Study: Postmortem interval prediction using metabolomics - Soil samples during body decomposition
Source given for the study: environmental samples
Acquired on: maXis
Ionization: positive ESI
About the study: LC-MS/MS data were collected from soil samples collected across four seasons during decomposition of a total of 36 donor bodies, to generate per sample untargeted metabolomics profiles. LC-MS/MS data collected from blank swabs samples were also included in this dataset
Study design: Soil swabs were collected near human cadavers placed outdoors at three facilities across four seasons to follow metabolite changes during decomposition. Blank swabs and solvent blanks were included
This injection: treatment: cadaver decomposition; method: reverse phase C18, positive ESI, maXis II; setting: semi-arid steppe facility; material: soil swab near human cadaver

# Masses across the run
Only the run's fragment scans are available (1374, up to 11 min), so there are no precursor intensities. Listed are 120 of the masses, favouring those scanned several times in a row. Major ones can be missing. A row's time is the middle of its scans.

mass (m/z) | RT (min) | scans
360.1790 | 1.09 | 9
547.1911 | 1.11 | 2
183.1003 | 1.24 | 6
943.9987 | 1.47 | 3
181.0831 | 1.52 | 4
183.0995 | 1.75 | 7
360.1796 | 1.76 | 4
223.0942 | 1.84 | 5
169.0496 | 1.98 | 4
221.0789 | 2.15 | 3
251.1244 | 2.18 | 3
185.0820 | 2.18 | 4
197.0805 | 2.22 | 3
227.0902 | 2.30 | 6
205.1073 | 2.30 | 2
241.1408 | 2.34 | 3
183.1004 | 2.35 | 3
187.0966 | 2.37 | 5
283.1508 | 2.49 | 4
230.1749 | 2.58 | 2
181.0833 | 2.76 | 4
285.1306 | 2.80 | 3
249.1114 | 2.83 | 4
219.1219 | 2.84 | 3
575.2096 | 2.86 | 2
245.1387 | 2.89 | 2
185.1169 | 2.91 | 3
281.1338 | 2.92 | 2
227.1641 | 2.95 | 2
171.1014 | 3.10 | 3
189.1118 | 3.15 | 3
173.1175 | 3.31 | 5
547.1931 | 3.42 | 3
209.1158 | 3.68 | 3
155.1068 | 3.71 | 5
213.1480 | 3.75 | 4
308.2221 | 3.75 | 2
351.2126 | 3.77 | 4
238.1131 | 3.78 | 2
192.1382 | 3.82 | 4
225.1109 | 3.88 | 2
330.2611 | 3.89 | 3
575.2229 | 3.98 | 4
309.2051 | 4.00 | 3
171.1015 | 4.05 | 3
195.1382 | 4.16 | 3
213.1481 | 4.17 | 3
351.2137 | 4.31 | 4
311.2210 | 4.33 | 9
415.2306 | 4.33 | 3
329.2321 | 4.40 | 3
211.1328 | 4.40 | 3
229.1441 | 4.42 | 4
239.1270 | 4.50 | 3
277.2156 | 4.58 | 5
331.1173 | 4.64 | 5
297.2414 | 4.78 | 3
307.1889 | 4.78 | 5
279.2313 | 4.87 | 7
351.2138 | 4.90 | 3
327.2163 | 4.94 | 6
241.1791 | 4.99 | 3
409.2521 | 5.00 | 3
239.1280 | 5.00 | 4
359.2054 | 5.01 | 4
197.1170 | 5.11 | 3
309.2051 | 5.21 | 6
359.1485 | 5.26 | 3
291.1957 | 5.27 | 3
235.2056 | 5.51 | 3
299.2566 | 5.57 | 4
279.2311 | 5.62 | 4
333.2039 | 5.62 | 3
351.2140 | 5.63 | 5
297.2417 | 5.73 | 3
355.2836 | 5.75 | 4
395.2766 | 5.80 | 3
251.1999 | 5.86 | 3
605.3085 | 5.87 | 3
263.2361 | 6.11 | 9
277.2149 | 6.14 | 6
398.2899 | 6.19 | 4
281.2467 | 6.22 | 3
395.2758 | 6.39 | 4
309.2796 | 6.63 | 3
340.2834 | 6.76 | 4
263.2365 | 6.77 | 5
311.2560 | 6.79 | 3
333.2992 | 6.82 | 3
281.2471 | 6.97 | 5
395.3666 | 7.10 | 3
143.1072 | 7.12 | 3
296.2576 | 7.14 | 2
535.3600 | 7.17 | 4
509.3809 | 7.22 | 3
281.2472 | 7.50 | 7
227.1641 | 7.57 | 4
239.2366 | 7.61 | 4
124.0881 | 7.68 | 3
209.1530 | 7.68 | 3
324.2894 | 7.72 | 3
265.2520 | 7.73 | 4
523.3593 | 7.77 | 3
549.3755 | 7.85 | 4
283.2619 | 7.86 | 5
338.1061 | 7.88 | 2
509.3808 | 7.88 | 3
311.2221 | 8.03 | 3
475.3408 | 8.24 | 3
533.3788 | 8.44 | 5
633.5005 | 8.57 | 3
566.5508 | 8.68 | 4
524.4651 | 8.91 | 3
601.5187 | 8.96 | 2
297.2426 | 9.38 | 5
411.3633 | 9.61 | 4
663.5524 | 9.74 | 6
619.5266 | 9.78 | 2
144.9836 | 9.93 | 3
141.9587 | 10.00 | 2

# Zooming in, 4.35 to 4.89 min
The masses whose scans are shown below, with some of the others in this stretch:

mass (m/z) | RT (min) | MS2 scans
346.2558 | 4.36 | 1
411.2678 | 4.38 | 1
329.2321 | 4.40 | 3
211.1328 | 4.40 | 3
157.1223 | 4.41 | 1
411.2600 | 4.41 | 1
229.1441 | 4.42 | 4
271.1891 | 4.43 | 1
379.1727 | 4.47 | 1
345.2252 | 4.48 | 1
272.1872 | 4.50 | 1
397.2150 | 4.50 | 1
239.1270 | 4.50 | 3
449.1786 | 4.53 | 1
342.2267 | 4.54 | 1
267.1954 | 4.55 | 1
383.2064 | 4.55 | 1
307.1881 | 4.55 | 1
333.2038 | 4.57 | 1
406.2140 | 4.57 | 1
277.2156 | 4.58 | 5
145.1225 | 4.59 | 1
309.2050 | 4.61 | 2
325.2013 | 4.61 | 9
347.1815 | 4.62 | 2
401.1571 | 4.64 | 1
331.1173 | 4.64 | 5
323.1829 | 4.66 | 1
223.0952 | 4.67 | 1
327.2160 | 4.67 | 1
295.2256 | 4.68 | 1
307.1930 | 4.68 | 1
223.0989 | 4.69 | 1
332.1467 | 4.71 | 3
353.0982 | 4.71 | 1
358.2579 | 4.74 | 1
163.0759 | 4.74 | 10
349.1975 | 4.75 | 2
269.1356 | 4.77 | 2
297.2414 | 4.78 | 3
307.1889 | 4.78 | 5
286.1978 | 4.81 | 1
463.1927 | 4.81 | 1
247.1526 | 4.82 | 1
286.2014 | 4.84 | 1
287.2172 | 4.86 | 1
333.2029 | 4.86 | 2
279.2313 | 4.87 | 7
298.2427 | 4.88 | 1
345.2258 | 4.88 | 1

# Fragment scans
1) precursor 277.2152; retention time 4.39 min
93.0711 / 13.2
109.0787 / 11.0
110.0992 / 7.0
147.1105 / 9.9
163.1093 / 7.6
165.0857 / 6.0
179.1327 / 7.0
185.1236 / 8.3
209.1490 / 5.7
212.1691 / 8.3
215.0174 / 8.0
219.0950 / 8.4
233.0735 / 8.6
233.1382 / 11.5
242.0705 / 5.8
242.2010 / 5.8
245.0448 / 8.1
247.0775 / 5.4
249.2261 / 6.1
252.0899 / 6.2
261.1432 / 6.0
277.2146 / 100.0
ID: Best ion formula, uncertain: C18H29O2+. A better scan would help confirm this.

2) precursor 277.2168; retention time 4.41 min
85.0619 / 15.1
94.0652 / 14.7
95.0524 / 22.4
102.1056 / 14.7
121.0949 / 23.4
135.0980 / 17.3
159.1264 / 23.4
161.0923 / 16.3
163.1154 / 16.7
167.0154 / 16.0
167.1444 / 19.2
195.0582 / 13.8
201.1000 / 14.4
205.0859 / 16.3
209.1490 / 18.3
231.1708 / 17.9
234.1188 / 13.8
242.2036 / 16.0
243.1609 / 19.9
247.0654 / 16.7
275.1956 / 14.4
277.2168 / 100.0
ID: Best ion formula, uncertain: C18H29O2+. A better scan would help confirm this. Some main peaks are unassigned, so the spectrum may be mixed.

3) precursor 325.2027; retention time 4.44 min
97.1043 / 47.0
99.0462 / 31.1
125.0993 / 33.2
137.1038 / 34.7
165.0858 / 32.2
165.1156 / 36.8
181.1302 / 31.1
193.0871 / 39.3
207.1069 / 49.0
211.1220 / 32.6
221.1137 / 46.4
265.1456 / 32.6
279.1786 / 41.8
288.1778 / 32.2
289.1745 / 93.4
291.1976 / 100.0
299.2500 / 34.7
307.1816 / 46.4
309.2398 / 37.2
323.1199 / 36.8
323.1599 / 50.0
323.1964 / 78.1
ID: Unknown.

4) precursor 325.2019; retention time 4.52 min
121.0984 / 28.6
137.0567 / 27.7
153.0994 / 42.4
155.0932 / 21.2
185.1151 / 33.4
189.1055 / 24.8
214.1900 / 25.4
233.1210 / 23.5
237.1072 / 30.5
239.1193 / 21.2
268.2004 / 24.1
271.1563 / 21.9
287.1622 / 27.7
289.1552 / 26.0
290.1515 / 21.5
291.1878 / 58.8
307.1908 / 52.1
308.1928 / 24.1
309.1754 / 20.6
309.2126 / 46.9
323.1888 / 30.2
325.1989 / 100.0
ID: Best ion formula, uncertain: C18H29O5+. Another ion of the same compound would help confirm this. Some main peaks are unassigned, so the spectrum may be mixed.

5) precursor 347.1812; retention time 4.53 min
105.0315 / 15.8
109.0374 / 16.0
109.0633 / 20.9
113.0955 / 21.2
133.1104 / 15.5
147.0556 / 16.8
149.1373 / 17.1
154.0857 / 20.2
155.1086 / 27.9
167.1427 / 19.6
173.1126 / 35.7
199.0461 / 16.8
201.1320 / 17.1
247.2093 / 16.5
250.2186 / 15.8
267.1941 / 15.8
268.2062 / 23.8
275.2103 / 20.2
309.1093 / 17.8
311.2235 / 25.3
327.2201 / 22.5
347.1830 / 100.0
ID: Best ion formula, uncertain: C18H28NaO5+. Another ion of the same compound would help confirm this. Some main peaks are unassigned, so the spectrum may be mixed.

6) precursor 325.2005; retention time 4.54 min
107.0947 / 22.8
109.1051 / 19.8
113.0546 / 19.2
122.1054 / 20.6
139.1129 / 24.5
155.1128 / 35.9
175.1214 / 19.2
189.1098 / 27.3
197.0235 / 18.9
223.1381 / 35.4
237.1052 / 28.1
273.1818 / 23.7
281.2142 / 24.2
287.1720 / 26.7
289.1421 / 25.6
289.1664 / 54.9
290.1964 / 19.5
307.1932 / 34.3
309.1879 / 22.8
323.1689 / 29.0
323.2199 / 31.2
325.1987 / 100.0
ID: Best ion formula, uncertain: C18H29O5+. Another ion of the same compound would help confirm this. Some main peaks are unassigned, so the spectrum may be mixed.

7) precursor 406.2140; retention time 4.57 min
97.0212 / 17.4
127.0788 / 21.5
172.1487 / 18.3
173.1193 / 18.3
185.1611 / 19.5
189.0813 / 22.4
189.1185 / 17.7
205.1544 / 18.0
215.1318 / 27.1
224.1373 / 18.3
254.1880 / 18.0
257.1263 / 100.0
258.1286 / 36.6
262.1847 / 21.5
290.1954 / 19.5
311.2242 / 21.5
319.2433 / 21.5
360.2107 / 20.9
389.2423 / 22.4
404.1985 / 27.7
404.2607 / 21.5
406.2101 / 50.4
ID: Precursor loses CH2O2 to 360.2107.

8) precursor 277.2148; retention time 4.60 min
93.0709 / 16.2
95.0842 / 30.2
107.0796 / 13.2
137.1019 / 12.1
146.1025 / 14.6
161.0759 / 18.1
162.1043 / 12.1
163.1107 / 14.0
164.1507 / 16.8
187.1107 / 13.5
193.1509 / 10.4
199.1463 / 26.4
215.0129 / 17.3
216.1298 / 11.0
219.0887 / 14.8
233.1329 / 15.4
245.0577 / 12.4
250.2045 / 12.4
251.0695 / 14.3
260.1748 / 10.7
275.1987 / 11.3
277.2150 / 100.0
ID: Best ion formula, uncertain: C18H29O2+.

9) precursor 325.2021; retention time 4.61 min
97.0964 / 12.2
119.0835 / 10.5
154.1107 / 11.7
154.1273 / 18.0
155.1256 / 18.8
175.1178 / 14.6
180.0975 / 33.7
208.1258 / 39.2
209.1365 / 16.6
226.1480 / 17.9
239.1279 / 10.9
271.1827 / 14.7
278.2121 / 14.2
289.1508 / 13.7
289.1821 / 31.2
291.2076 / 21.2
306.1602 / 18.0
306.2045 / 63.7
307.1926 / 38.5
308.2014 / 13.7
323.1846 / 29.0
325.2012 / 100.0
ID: Precursor loses H2O to 307.1926, 2 H2O to 289.1821.

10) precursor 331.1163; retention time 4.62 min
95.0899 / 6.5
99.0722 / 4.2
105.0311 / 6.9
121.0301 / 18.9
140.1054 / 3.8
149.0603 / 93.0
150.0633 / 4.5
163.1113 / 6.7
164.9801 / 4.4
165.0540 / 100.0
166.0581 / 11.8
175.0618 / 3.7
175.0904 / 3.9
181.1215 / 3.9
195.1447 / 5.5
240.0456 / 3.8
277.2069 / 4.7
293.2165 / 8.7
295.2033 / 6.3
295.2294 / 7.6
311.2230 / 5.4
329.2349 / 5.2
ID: Ion C18H19O6+, likely [M+H]+ of C18H18O6; structure open. (p = 0.90). Class: Benzene and substituted derivatives. A better scan would help confirm this.
Assigned peaks: 165.0540 C9H9O3+ (loss of C9H10O3); 163.1113 C11H15O+ (loss of C7H4O5); 149.0603 C9H9O2+ (loss of C9H10O4); 121.0301 C7H5O2+
Candidates for C18H18O6 [M+H]+, with the chance of each: O=C(OCCOCCOC(=O)c1ccc(O)cc1)c1ccccc1 (in silico): 7%; O=C(OCCOCCOC(=O)c1ccccc1O)c1ccccc1 (in silico): 4%; not listed: 89%

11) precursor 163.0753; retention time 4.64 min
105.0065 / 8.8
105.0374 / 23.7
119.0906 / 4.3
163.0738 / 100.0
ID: Composition C10H11O2+; not identified further. A better scan would help confirm this.

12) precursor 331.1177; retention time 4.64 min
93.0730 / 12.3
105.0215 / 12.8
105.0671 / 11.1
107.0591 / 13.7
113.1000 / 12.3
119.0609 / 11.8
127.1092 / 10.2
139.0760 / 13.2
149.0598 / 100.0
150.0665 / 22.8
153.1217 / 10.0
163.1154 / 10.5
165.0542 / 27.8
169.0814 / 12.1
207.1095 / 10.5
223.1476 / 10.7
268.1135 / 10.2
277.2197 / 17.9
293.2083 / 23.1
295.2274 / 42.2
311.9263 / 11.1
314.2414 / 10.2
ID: Composition C18H19O6+; not identified further. A better scan would help confirm this. Some main peaks are unassigned, so the spectrum may be mixed.

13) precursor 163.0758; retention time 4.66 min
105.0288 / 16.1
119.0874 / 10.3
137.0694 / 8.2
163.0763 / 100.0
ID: Composition C10H11O2+; not identified further. A better scan would help confirm this.

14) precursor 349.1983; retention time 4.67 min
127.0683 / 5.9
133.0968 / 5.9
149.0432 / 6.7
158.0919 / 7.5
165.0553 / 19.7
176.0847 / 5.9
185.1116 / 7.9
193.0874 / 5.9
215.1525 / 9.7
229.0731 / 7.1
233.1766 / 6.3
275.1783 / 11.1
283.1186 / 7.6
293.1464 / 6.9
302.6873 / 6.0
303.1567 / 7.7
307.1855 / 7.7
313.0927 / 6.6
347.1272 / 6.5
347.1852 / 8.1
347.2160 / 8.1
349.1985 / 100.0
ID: Best ion formula, uncertain: C18H30NaO5+. Another ion of the same compound would help confirm this.

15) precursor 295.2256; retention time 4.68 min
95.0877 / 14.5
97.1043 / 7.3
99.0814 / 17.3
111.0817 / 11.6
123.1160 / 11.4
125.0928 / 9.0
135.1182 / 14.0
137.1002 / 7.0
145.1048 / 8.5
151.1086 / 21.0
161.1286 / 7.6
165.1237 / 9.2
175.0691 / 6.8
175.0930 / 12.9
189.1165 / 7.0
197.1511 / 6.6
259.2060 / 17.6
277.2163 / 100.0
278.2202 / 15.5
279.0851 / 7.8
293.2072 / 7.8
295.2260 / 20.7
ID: Composition C18H31O3+; not identified further. (p = 1.00).
Assigned peaks: 295.2260 C18H31O3+ (precursor); 277.2163 C18H29O2+ (loss of H2O); 259.2060 C18H27O+ (loss of 2 H2O); 135.1182 C10H15+ (loss of C8H16O3); 123.1160 C9H15+ (loss of C9H16O3); 111.0817 C7H11O+ (loss of C11H20O2); 99.0814 C6H11O+ (loss of C12H20O2)

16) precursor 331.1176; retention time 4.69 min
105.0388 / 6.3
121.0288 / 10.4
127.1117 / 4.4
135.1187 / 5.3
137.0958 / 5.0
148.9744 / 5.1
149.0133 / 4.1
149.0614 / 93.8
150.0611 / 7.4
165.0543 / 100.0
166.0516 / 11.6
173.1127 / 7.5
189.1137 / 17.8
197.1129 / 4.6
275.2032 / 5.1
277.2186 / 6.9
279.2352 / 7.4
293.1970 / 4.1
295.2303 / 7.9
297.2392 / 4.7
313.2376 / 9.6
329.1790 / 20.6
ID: Ion C18H19O6+, likely [M+H]+ of C18H18O6; structure open. (p = 0.92). Class: Benzene and substituted derivatives. A better scan would help confirm this.
Assigned peaks: 165.0543 C9H9O3+ (loss of C9H10O3); 149.0614 C9H9O2+ (loss of C9H10O4); 137.0958 C9H13O+ (loss of C9H6O5); 135.1187 C10H15+ (loss of C8H4O6); 121.0288 C7H5O2+
Candidates for C18H18O6 [M+H]+, with the chance of each: O=C(OCCOCCOC(=O)c1ccc(O)cc1)c1ccccc1 (in silico): 7%; O=C(OCCOCCOC(=O)c1ccccc1O)c1ccccc1 (in silico): 4%; not listed: 89%

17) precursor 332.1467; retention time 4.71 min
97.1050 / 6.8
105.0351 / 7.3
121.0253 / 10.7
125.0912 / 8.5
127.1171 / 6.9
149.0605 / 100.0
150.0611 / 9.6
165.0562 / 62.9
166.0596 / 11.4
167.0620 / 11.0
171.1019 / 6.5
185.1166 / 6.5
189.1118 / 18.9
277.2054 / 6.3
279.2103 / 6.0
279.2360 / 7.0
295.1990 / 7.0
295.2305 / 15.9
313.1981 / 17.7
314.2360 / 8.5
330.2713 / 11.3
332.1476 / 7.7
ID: Composition C18H22NO5+; not identified further. A better scan would help confirm this. (p = 0.96).
Assigned peaks: 332.1476 C18H22NO5+ (precursor); 189.1118 C9H17O4+ (loss of C9H5NO); 185.1166 C10H17O3+ (loss of C8H5NO2); 171.1019 C9H15O3+ (loss of C9H7NO2); 165.0562 C9H9O3+ (loss of C9H13NO2); 149.0605 C9H9O2+ (loss of C9H13NO3); 105.0351 C7H5O+

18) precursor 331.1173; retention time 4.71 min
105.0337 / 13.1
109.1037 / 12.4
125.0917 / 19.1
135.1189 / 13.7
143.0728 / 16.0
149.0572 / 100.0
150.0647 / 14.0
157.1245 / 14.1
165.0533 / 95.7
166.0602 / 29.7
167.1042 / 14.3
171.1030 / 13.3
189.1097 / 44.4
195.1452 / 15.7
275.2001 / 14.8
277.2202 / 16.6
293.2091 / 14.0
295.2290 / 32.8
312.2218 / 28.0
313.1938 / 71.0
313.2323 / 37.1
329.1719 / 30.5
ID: Best ion formula, uncertain: C18H19O6+. A better scan would help confirm this. Some main peaks are unassigned, so the spectrum may be mixed.

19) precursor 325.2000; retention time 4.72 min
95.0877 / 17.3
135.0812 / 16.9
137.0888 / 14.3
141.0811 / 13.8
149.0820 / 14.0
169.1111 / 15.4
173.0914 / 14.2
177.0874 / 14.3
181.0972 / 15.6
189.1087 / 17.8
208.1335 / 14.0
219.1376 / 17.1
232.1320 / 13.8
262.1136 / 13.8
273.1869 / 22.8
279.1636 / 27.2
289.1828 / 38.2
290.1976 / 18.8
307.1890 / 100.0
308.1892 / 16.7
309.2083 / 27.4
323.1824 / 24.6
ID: Precursor loses H2O to 307.1890.

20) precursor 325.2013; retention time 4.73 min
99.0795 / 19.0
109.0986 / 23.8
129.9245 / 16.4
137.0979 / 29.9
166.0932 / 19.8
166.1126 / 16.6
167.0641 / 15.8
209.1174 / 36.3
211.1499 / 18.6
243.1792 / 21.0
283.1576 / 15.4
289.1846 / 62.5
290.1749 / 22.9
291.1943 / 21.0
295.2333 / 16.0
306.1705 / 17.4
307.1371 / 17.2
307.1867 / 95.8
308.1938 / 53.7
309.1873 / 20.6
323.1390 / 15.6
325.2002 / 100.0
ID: Best ion formula, uncertain: C18H29O5+. Another ion of the same compound would help confirm this.

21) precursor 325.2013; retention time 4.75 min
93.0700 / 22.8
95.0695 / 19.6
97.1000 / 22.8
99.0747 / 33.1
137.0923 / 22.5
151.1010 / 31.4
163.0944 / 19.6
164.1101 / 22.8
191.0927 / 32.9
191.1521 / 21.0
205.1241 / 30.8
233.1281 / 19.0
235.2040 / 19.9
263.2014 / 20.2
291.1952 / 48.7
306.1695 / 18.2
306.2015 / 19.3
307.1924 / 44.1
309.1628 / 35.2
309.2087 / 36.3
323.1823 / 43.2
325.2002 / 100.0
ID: Best ion formula, uncertain: C18H29O5+. Another ion of the same compound would help confirm this.

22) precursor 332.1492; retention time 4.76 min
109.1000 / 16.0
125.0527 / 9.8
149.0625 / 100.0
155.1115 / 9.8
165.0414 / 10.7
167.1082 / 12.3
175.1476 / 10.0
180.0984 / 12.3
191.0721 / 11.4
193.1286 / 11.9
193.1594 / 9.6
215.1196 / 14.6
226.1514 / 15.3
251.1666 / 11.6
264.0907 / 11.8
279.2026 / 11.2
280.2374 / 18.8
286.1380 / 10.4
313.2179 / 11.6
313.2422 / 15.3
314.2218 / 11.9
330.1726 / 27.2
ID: Composition C18H22NO5+; not identified further. A better scan would help confirm this. Some main peaks are unassigned, so the spectrum may be mixed.

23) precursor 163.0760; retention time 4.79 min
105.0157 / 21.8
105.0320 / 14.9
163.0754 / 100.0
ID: Composition C10H11O2+; not identified further. A better scan would help confirm this.

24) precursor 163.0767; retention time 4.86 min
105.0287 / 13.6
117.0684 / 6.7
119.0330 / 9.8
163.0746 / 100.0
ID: Composition C10H11O2+; not identified further. A better scan would help confirm this.

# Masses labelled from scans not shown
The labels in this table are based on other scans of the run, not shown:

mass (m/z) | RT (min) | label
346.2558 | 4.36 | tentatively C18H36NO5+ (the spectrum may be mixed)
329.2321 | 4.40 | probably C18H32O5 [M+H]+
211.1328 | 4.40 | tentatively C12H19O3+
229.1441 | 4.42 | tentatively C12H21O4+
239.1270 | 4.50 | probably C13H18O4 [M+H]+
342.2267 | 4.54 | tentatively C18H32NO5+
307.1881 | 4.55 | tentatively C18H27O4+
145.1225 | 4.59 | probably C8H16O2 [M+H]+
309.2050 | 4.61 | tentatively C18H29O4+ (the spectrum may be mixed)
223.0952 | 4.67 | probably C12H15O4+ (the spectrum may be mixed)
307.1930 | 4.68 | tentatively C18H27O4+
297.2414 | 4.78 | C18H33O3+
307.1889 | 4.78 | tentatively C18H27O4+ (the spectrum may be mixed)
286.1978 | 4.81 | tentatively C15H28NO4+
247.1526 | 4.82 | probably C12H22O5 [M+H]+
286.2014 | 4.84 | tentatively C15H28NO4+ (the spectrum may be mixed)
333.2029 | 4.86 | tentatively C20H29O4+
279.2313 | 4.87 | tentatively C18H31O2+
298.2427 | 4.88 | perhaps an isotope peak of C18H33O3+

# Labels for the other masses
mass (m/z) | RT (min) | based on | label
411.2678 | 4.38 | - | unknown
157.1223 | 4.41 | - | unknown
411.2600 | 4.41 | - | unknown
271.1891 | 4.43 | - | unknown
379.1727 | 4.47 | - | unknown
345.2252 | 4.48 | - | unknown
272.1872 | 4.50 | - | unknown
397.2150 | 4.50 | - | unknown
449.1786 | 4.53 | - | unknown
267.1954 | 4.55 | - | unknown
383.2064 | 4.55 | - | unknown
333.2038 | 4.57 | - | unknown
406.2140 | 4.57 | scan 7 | unknown
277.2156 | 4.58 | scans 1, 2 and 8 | tentatively C18H29O2+
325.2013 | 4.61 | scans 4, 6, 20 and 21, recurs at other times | tentatively C18H29O5+ (the spectrum may be mixed) (perhaps background, or a peak's tail)
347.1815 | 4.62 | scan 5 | tentatively C18H28NaO5+ (the spectrum may be mixed)
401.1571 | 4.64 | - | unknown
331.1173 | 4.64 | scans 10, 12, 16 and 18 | probably C18H18O6 [M+H]+
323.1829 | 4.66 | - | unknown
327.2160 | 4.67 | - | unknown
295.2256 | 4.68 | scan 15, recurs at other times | C18H31O3+ (perhaps background, or a peak's tail)
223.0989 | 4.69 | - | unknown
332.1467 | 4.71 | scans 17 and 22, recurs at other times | probably C18H22NO5+ (perhaps background, or a peak's tail)
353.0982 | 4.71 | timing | probably [M+Na]+ of the molecule that gives 331.1173 (C18H18O6)
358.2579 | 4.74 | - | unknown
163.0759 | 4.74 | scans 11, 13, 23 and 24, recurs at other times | probably C10H11O2+ (perhaps background, or a peak's tail)
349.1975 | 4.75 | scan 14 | tentatively C18H30NaO5+
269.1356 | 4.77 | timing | probably [M+Na]+ of the molecule that gives 247.1526 (C12H22O5)
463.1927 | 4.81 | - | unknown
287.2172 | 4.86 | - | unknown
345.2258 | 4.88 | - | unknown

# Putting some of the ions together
- At 4.64 min, 2 masses probably come from one molecule, C18H18O6: 331.1173 [M+H]+ and 353.0982 [M+Na]+.
- At 4.82 min, 2 masses probably come from one molecule, C12H22O5: 247.1526 [M+H]+ and 269.1356 [M+Na]+.